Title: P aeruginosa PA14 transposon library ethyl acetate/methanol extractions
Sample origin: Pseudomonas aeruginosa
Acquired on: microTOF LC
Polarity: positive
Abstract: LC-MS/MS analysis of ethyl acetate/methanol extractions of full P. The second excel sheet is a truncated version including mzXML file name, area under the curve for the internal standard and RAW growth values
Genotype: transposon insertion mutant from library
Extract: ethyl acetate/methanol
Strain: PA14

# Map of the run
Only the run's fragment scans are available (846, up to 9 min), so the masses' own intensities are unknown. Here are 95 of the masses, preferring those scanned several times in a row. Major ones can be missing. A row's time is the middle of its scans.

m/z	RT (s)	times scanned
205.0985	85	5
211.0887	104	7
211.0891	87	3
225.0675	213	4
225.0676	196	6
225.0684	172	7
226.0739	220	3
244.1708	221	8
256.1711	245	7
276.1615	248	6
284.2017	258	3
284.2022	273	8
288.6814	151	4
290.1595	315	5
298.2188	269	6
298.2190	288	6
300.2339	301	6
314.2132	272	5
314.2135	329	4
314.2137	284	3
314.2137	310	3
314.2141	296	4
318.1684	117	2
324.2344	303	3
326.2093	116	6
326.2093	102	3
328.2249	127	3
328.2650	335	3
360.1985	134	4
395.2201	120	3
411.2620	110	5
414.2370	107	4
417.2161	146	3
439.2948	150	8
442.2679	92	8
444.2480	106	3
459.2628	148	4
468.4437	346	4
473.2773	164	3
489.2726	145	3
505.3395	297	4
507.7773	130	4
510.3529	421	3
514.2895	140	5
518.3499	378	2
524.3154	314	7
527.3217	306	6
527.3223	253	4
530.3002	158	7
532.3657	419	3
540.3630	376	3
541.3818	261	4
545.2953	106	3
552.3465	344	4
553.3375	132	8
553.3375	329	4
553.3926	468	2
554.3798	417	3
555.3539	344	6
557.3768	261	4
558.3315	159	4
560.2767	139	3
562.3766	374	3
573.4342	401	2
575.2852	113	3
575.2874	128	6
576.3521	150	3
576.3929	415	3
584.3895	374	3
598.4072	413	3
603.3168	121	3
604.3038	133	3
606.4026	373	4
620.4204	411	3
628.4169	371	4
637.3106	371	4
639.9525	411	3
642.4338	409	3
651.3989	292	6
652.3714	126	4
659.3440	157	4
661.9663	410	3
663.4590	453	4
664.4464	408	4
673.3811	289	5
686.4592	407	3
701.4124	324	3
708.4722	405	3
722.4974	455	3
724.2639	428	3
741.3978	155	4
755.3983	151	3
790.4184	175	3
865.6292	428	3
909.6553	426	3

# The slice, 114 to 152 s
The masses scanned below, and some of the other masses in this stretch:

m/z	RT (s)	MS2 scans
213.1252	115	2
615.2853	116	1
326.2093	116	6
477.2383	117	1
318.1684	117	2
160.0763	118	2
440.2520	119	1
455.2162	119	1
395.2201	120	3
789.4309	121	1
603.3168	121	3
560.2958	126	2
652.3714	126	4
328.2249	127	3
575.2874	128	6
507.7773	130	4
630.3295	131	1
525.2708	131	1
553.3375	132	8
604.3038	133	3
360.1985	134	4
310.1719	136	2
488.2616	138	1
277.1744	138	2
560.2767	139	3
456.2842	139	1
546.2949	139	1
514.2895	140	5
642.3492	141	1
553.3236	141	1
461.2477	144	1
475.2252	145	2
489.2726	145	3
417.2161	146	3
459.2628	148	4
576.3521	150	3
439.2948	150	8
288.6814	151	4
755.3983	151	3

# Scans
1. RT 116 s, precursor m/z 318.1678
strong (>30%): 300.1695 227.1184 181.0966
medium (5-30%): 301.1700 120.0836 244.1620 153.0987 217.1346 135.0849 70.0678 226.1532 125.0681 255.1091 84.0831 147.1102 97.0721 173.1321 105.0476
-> Ion formula probably C18H24NO4+. A better scan would help confirm this. Much of the strong signal is not assigned to this ion.

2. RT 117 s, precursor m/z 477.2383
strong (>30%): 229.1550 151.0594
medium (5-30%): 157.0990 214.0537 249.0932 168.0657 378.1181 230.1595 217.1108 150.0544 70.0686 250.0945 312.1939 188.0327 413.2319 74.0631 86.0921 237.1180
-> Ion C20H37N4O7S+, likely [M+H]+ of C20H36N4O7S; structure open. (p = 0.80).
Peak formulas, by exact mass:
- 229.1550 = C11H21N2O3+
- 214.0537 = C9H12NO3S+
- 168.0657 = C8H10NO3+
- 157.0990 = C7H13N2O2+
- 150.0544 = C8H8NO2+

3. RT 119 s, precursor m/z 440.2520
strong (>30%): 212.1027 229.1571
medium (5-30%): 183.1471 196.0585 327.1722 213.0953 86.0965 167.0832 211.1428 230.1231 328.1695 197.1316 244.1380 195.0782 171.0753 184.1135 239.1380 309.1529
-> Ion C20H34N5O6+, likely [M+H]+ of C20H33N5O6; structure open. A better scan would help confirm this. (p = 0.91).
Structure candidates for C20H33N5O6 [M+H]+, most likely first:
- CCC(C)C(N)C(=O)N1CCCC1C(=O)NC(CC(N)=O)C(=O)N1CCCC1C(=O)O (in silico) 0.06
- CC(C)CC(N)C(=O)N1CCCC1C(=O)NC(CC(N)=O)C(=O)N1CCCC1C(=O)O (in silico) 0.05
- not listed 0.89
Peak formulas, by exact mass:
- 327.1722 = C19H23N2O3+
- 309.1529 = C14H21N4O4+
- 244.1380 = C9H18N5O3+
- 239.1380 = C12H19N2O3+
- 230.1231 = C8H16N5O3+
- 212.1027 = C9H14N3O3+
- 211.1428 = C11H19N2O2+
- 197.1316 = C15H17+
- 184.1135 = C13H14N+
- 171.0753 = C7H11N2O3+
- 167.0832 = C8H11N2O2+
- 86.0965 = C5H12N+

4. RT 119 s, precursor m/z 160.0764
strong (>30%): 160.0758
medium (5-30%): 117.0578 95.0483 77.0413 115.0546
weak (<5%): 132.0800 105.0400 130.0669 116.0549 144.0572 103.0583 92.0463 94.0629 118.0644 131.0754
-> Ion C10H10NO+, likely [M+H]+ of C10H9NO; structure open. A better scan would help confirm this. (p = 0.90).
Structure candidates, most likely first:
- Hydroxymethylquinoline, Cc1cc(O)c2ccccc2n1 as [M+H]+ 0.40
- Echinopsine, C[n+]1ccc(O)c2ccccc21 as [M+H]+ 0.09
- not listed 0.51
Peak formulas, by exact mass:
- 160.0758 = C10H10NO+ precursor
- 132.0800 = C9H10N+ loss of CO
- 130.0669 = C9H8N+ loss of CH2O
- 118.0644 = C8H8N+ loss of C2H2O
- 115.0546 = C9H7+ loss of CH3NO
- 95.0483 = C6H7O+ loss of C4H3N

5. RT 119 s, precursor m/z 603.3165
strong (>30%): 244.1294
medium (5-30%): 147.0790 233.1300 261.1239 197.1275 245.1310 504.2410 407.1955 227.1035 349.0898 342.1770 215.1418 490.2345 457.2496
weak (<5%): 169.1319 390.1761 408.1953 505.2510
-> Ion formula probably C29H43N6O8+. (p = 0.58).
Structure candidates for C29H42N6O8 [M+H]+, most likely first:
- CC(C)C(N)C(=O)N1CCCC1C(=O)NC(Cc1ccc(O)cc1)C(=O)N1CCCC1C(=O)NC(CCC(N)=O)C(=O)O 0.31
- not listed 0.69
Peak formulas, by exact mass:
- 504.2410 = C24H34N5O7+ loss of C5H9NO
- 390.1761 = C18H24N5O5+
- 342.1770 = C14H24N5O5+
- 261.1239 = C14H17N2O3+
- 244.1294 = C10H18N3O4+
- 215.1418 = C15H19O+
- 197.1275 = C10H17N2O2+

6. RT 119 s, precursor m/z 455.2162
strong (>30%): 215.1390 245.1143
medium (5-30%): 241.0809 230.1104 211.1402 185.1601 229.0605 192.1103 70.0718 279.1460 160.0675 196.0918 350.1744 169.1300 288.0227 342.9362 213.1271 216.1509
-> Ion C20H31N4O8+, likely [M+H]+ of C20H30N4O8; structure open. A better scan would help confirm this. (p = 0.88).
Structure candidates for C20H30N4O8 [M+H]+, most likely first:
- CC(C)C(NC(=O)C1CCCN1C(=O)C(CCC(=O)O)NC(=O)C1CCC(=O)N1)C(=O)O (in silico) 0.18
- not listed 0.82
Peak formulas, by exact mass:
- 350.1744 = C17H24N3O5+
- 241.0809 = C10H13N2O5+
- 229.0605 = C12H9N2O3+
- 215.1390 = C10H19N2O3+
- 213.1271 = C15H17O+
- 211.1402 = C6H19N4O4+
- 196.0918 = C5H14N3O5+

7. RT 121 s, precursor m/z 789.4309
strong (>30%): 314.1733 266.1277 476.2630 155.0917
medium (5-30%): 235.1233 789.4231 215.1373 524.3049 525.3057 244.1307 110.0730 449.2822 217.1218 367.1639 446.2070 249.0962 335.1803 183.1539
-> Ion C36H57N10O10+, likely [M+H]+ of C36H56N10O10; structure open. A better scan would help confirm this. (p = 0.74).
Peak formulas, by exact mass:
- 789.4231 = C36H57N10O10+ precursor
- 155.0917 = C6H11N4O+

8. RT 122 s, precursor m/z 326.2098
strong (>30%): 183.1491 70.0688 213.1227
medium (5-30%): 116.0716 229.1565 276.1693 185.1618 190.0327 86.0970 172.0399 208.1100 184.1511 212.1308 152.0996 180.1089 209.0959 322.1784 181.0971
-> Ion formula probably C16H28N3O4+. (p = 0.58).
Structure candidates for C16H27N3O4 [M+H]+, most likely first:
- Ile-Pro-Pro, CCC(C)C(N)C(=O)N1CCCC1C(=O)N1CCCC1C(=O)O 0.31
- Leu-Pro-Pro, CC(C)CC(N)C(=O)N1CCCC1C(=O)N1CCCC1C(=O)O 0.12
- Pro-Ile-Pro, CCC(C)C(NC(=O)C1CCCN1)C(=O)N1CCCC1C(=O)O 0.06
- Pro-Leu-Pro, CC(C)CC(NC(=O)C1CCCN1)C(=O)N1CCCC1C(=O)O 0.05
- not listed 0.46
Peak formulas, by exact mass:
- 276.1693 = C15H22N3O2+
- 229.1565 = C11H21N2O3+ loss of C5H7NO
- 213.1227 = C10H17N2O3+
- 183.1491 = C10H19N2O+
- 181.0971 = C9H13N2O2+
- 172.0399 = C10H6NO2+
- 116.0716 = C5H10NO2+
- 86.0970 = C5H12N+

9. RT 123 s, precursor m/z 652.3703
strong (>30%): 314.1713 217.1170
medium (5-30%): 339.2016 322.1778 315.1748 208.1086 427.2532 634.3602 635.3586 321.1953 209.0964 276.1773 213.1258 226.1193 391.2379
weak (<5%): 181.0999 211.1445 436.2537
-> Ion C30H50N7O9+, likely [M+H]+ of C30H49N7O9; structure open. (p = 0.90).
Structure candidates for C30H49N7O9 [M+H]+, most likely first:
- CC(C)CC(NC(=O)C1CCCN1C(=O)C(N)CCC(N)=O)C(=O)N1CCCC1C(=O)N1CCCC1C(=O)NC(C(=O)O)C(C)O (in silico) 0.13
- not listed 0.87
Peak formulas, by exact mass:
- 634.3602 = C30H48N7O8+ loss of H2O
- 391.2379 = C20H31N4O4+
- 226.1193 = C10H16N3O3+
- 211.1445 = C11H19N2O2+
- 209.0964 = C15H13O+
- 208.1086 = C10H14N3O2+
- 181.0999 = C14H13+

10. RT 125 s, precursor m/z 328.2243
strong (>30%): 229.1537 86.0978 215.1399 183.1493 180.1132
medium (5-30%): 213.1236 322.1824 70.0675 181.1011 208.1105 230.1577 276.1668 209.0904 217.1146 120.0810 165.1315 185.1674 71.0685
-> Ion formula probably C16H30N3O4+. (p = 0.80).
Structure candidates for C16H29N3O4 [M+H]+, most likely first:
- CCC(C)C(NC(=O)C1CCCN1C(=O)C(N)C(C)C)C(=O)O 0.14
- Ile-Pro-Val, CCC(C)C(N)C(=O)N1CCCC1C(=O)NC(C(=O)O)C(C)C 0.14
- Diprotin B, CC(C)CC(NC(=O)C1CCCN1C(=O)C(N)C(C)C)C(=O)O 0.09
- Leu-Pro-Val, CC(C)CC(N)C(=O)N1CCCC1C(=O)NC(C(=O)O)C(C)C 0.05
- not listed 0.58
Peak formulas, by exact mass:
- 229.1537 = C11H21N2O3+ loss of C5H9NO
- 215.1399 = C10H19N2O3+
- 213.1236 = C10H17N2O3+
- 183.1493 = C10H19N2O+
- 181.1011 = C14H13+
- 180.1132 = C9H14N3O+
- 120.0810 = C8H10N+
- 86.0978 = C5H12N+

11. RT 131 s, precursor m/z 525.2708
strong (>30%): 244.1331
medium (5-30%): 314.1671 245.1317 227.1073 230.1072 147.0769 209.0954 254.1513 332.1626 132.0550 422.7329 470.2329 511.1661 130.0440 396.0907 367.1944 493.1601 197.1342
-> Ion C23H37N6O8+, likely [M+H]+ of C23H36N6O8; structure open. A better scan would help confirm this. (p = 0.80).
Peak formulas, by exact mass:
- 245.1317 = C19H17+
- 244.1331 = C15H18NO2+
- 209.0954 = C15H13O+
- 147.0769 = C5H11N2O3+
- 132.0550 = C7H6N3+

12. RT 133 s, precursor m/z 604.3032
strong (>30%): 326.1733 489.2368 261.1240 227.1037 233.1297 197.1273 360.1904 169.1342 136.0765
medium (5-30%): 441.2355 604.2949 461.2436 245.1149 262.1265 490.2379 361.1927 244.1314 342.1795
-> Likely beta-casochemotide-1, CC(C)C(NC(=O)C1CCCN1C(=O)C(N)Cc1ccc(O)cc1)C(=O)NC(CCC(=O)O)C(=O)N1CCCC1C(=O)O or a close isomer (C29H41N5O9, [M+H]+). (p = 0.73).
Peak formulas, by exact mass:
- 604.2949 = C29H42N5O9+ precursor
- 489.2368 = C24H33N4O7+
- 261.1240 = C14H17N2O3+
- 227.1037 = C10H15N2O4+
- 197.1273 = C10H17N2O2+
- 169.1342 = C9H17N2O+
- 136.0765 = C8H10NO+

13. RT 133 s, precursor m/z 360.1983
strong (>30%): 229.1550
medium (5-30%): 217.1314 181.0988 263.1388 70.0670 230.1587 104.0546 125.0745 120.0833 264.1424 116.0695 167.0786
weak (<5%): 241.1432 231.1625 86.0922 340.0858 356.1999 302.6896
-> Ion formula probably C16H30N3O4S+. A better scan would help confirm this. (p = 0.60).
Structure candidates for C16H29N3O4S [M+H]+, most likely first:
- Met-Pro-Ile, CCC(C)C(NC(=O)C1CCCN1C(=O)C(N)CCSC)C(=O)O 0.12
- CSCCC(N)C(=O)N1CCC(C(=O)NC(C(=O)O)C(C)C)CC1 0.08
- Met-Pro-Leu, CSCCC(N)C(=O)N1CCCC1C(=O)NC(CC(C)C)C(=O)O 0.06
- not listed 0.74
Peak formulas, by exact mass:
- 263.1388 = C14H19N2O3+
- 241.1432 = C13H21O4+
- 229.1550 = C11H21N2O3+
- 120.0833 = C5H14NS+
- 116.0695 = C5H10NO2+
- 104.0546 = C4H10NS+

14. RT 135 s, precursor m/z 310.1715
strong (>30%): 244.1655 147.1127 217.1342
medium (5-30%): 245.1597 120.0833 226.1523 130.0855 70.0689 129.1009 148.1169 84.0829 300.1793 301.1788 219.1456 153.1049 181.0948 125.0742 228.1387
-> Ion formula probably C19H21FN3+. A better scan would help confirm this. Much of the strong signal is not assigned to this ion.

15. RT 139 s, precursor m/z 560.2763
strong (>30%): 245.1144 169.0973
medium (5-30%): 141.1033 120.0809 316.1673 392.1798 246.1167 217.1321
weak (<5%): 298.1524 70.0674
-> Likely CC(N)C(=O)N1CCCC1C(=O)NC(Cc1ccccc1)C(=O)N1CCCC1C(=O)NC(CCC(=O)O)C(=O)O or a close isomer (C27H37N5O8, [M+H]+). (p = 0.78).
Peak formulas, by exact mass:
- 169.0973 = C8H13N2O2+
- 141.1033 = C7H13N2O+
- 120.0809 = C8H10N+

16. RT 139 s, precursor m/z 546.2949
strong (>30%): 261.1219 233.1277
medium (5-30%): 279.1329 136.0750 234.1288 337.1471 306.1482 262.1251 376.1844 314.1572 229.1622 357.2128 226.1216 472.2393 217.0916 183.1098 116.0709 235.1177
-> [M+H]+ of C27H39N5O7; a weak lead is CC(N)C(=O)NC(C(=O)N1CCCC1C(=O)NC(Cc1ccc(O)cc1)C(=O)N1CCCC1C(=O)O)C(C)C or something close to it. (p = 0.52). Likely class: Polypeptides. A better scan would help confirm this.
Peak formulas, by exact mass:
- 357.2128 = C16H29N4O5+
- 314.1572 = C15H24NO6+
- 233.1277 = C13H17N2O2+
- 226.1216 = C15H16NO+
- 217.0916 = C7H13N4O4+
- 183.1098 = C4H15N4O4+
- 136.0750 = C8H10NO+
- 116.0709 = C5H10NO2+

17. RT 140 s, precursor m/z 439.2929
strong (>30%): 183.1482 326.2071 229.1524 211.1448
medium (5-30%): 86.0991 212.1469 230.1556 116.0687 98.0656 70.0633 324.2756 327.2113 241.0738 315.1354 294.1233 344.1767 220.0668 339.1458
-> Ion formula probably C22H39N4O5+. (p = 0.58).
Structure candidates for C22H38N4O5 [M+H]+, most likely first:
- CC(C)CC(N)C(=O)N1CCCC1C(=O)N1CCCC1C(=O)NC(CC(C)C)C(=O)O 0.06
- CCC(C)C(N)C(=O)N1CCCC1C(=O)N1CCCC1C(=O)NC(C(=O)O)C(C)CC (in silico) 0.04
- not listed 0.90
Peak formulas, by exact mass:
- 326.2071 = C16H28N3O4+
- 229.1524 = C11H21N2O3+
- 211.1448 = C11H19N2O2+
- 183.1482 = C10H19N2O+
- 70.0633 = C4H8N+

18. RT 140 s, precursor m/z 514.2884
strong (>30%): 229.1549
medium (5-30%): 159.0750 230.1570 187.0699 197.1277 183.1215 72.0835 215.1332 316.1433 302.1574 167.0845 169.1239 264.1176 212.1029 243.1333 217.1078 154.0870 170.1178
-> Ion C23H40N5O8+, likely [M+H]+ of C23H39N5O8; structure open. A better scan would help confirm this. (p = 0.88).
Peak formulas, by exact mass:
- 316.1433 = C8H22N5O8+
- 264.1176 = C9H18N3O6+
- 243.1333 = C11H19N2O4+
- 229.1549 = C11H21N2O3+
- 212.1029 = C9H14N3O3+
- 197.1277 = C10H17N2O2+
- 170.1178 = C9H16NO2+
- 169.1239 = C10H17O2+
- 167.0845 = C13H11+
- 154.0870 = C8H12NO2+

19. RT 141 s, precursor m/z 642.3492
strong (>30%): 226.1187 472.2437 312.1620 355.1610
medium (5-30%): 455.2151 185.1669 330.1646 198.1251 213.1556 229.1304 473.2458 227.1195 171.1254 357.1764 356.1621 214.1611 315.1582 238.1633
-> Ion formula probably C28H48N7O10+. A better scan would help confirm this. (p = 0.74).
Peak formulas, by exact mass:
- 229.1304 = C9H17N4O3+
- 226.1187 = C10H16N3O3+
- 214.1611 = C15H20N+
- 185.1669 = C10H21N2O+

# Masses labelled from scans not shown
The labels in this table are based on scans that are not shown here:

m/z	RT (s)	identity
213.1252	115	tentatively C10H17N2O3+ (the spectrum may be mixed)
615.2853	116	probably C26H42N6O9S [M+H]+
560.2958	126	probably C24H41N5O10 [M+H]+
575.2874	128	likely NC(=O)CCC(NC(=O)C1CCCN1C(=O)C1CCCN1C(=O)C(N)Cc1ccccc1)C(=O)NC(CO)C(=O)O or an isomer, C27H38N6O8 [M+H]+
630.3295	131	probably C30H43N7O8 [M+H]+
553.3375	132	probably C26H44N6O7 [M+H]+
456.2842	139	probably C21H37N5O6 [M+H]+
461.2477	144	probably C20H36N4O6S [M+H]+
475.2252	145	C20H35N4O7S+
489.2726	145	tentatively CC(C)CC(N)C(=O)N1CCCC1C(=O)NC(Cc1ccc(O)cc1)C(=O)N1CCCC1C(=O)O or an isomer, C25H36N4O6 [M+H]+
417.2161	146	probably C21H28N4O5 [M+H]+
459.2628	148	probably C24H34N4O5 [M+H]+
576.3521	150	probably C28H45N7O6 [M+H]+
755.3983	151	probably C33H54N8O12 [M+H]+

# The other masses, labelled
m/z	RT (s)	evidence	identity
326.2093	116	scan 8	tentatively C16H28N3O4+
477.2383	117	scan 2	probably C20H36N4O7S [M+H]+
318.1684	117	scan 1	tentatively C18H24NO4+ (the spectrum may be mixed)
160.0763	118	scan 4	probably C10H9NO [M+H]+
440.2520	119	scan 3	probably C20H33N5O6 [M+H]+
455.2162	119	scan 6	probably C20H30N4O8 [M+H]+
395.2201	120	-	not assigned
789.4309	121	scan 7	probably C36H56N10O10 [M+H]+
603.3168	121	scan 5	tentatively C29H43N6O8+
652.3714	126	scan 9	probably C30H49N7O9 [M+H]+
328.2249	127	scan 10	tentatively C16H30N3O4+
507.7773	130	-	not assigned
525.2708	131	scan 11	probably C23H36N6O8 [M+H]+
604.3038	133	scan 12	likely beta-casochemotide-1 or an isomer, C29H41N5O9 [M+H]+
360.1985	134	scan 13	tentatively C16H30N3O4S+
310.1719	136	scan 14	tentatively C19H21FN3+ (the spectrum may be mixed)
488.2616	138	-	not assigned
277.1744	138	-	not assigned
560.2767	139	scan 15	likely CC(N)C(=O)N1CCCC1C(=O)NC(Cc1ccccc1)C(=O)N1CCCC1C(=O)NC(CCC(=O)O)C(=O)O or an isomer, C27H37N5O8 [M+H]+
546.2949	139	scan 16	tentatively CC(N)C(=O)NC(C(=O)N1CCCC1C(=O)NC(Cc1ccc(O)cc1)C(=O)N1CCCC1C(=O)O)C(C)C or an isomer, C27H39N5O7 [M+H]+
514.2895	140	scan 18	probably C23H39N5O8 [M+H]+
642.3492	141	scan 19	tentatively C28H48N7O10+
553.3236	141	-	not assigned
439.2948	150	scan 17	tentatively C22H39N4O5+
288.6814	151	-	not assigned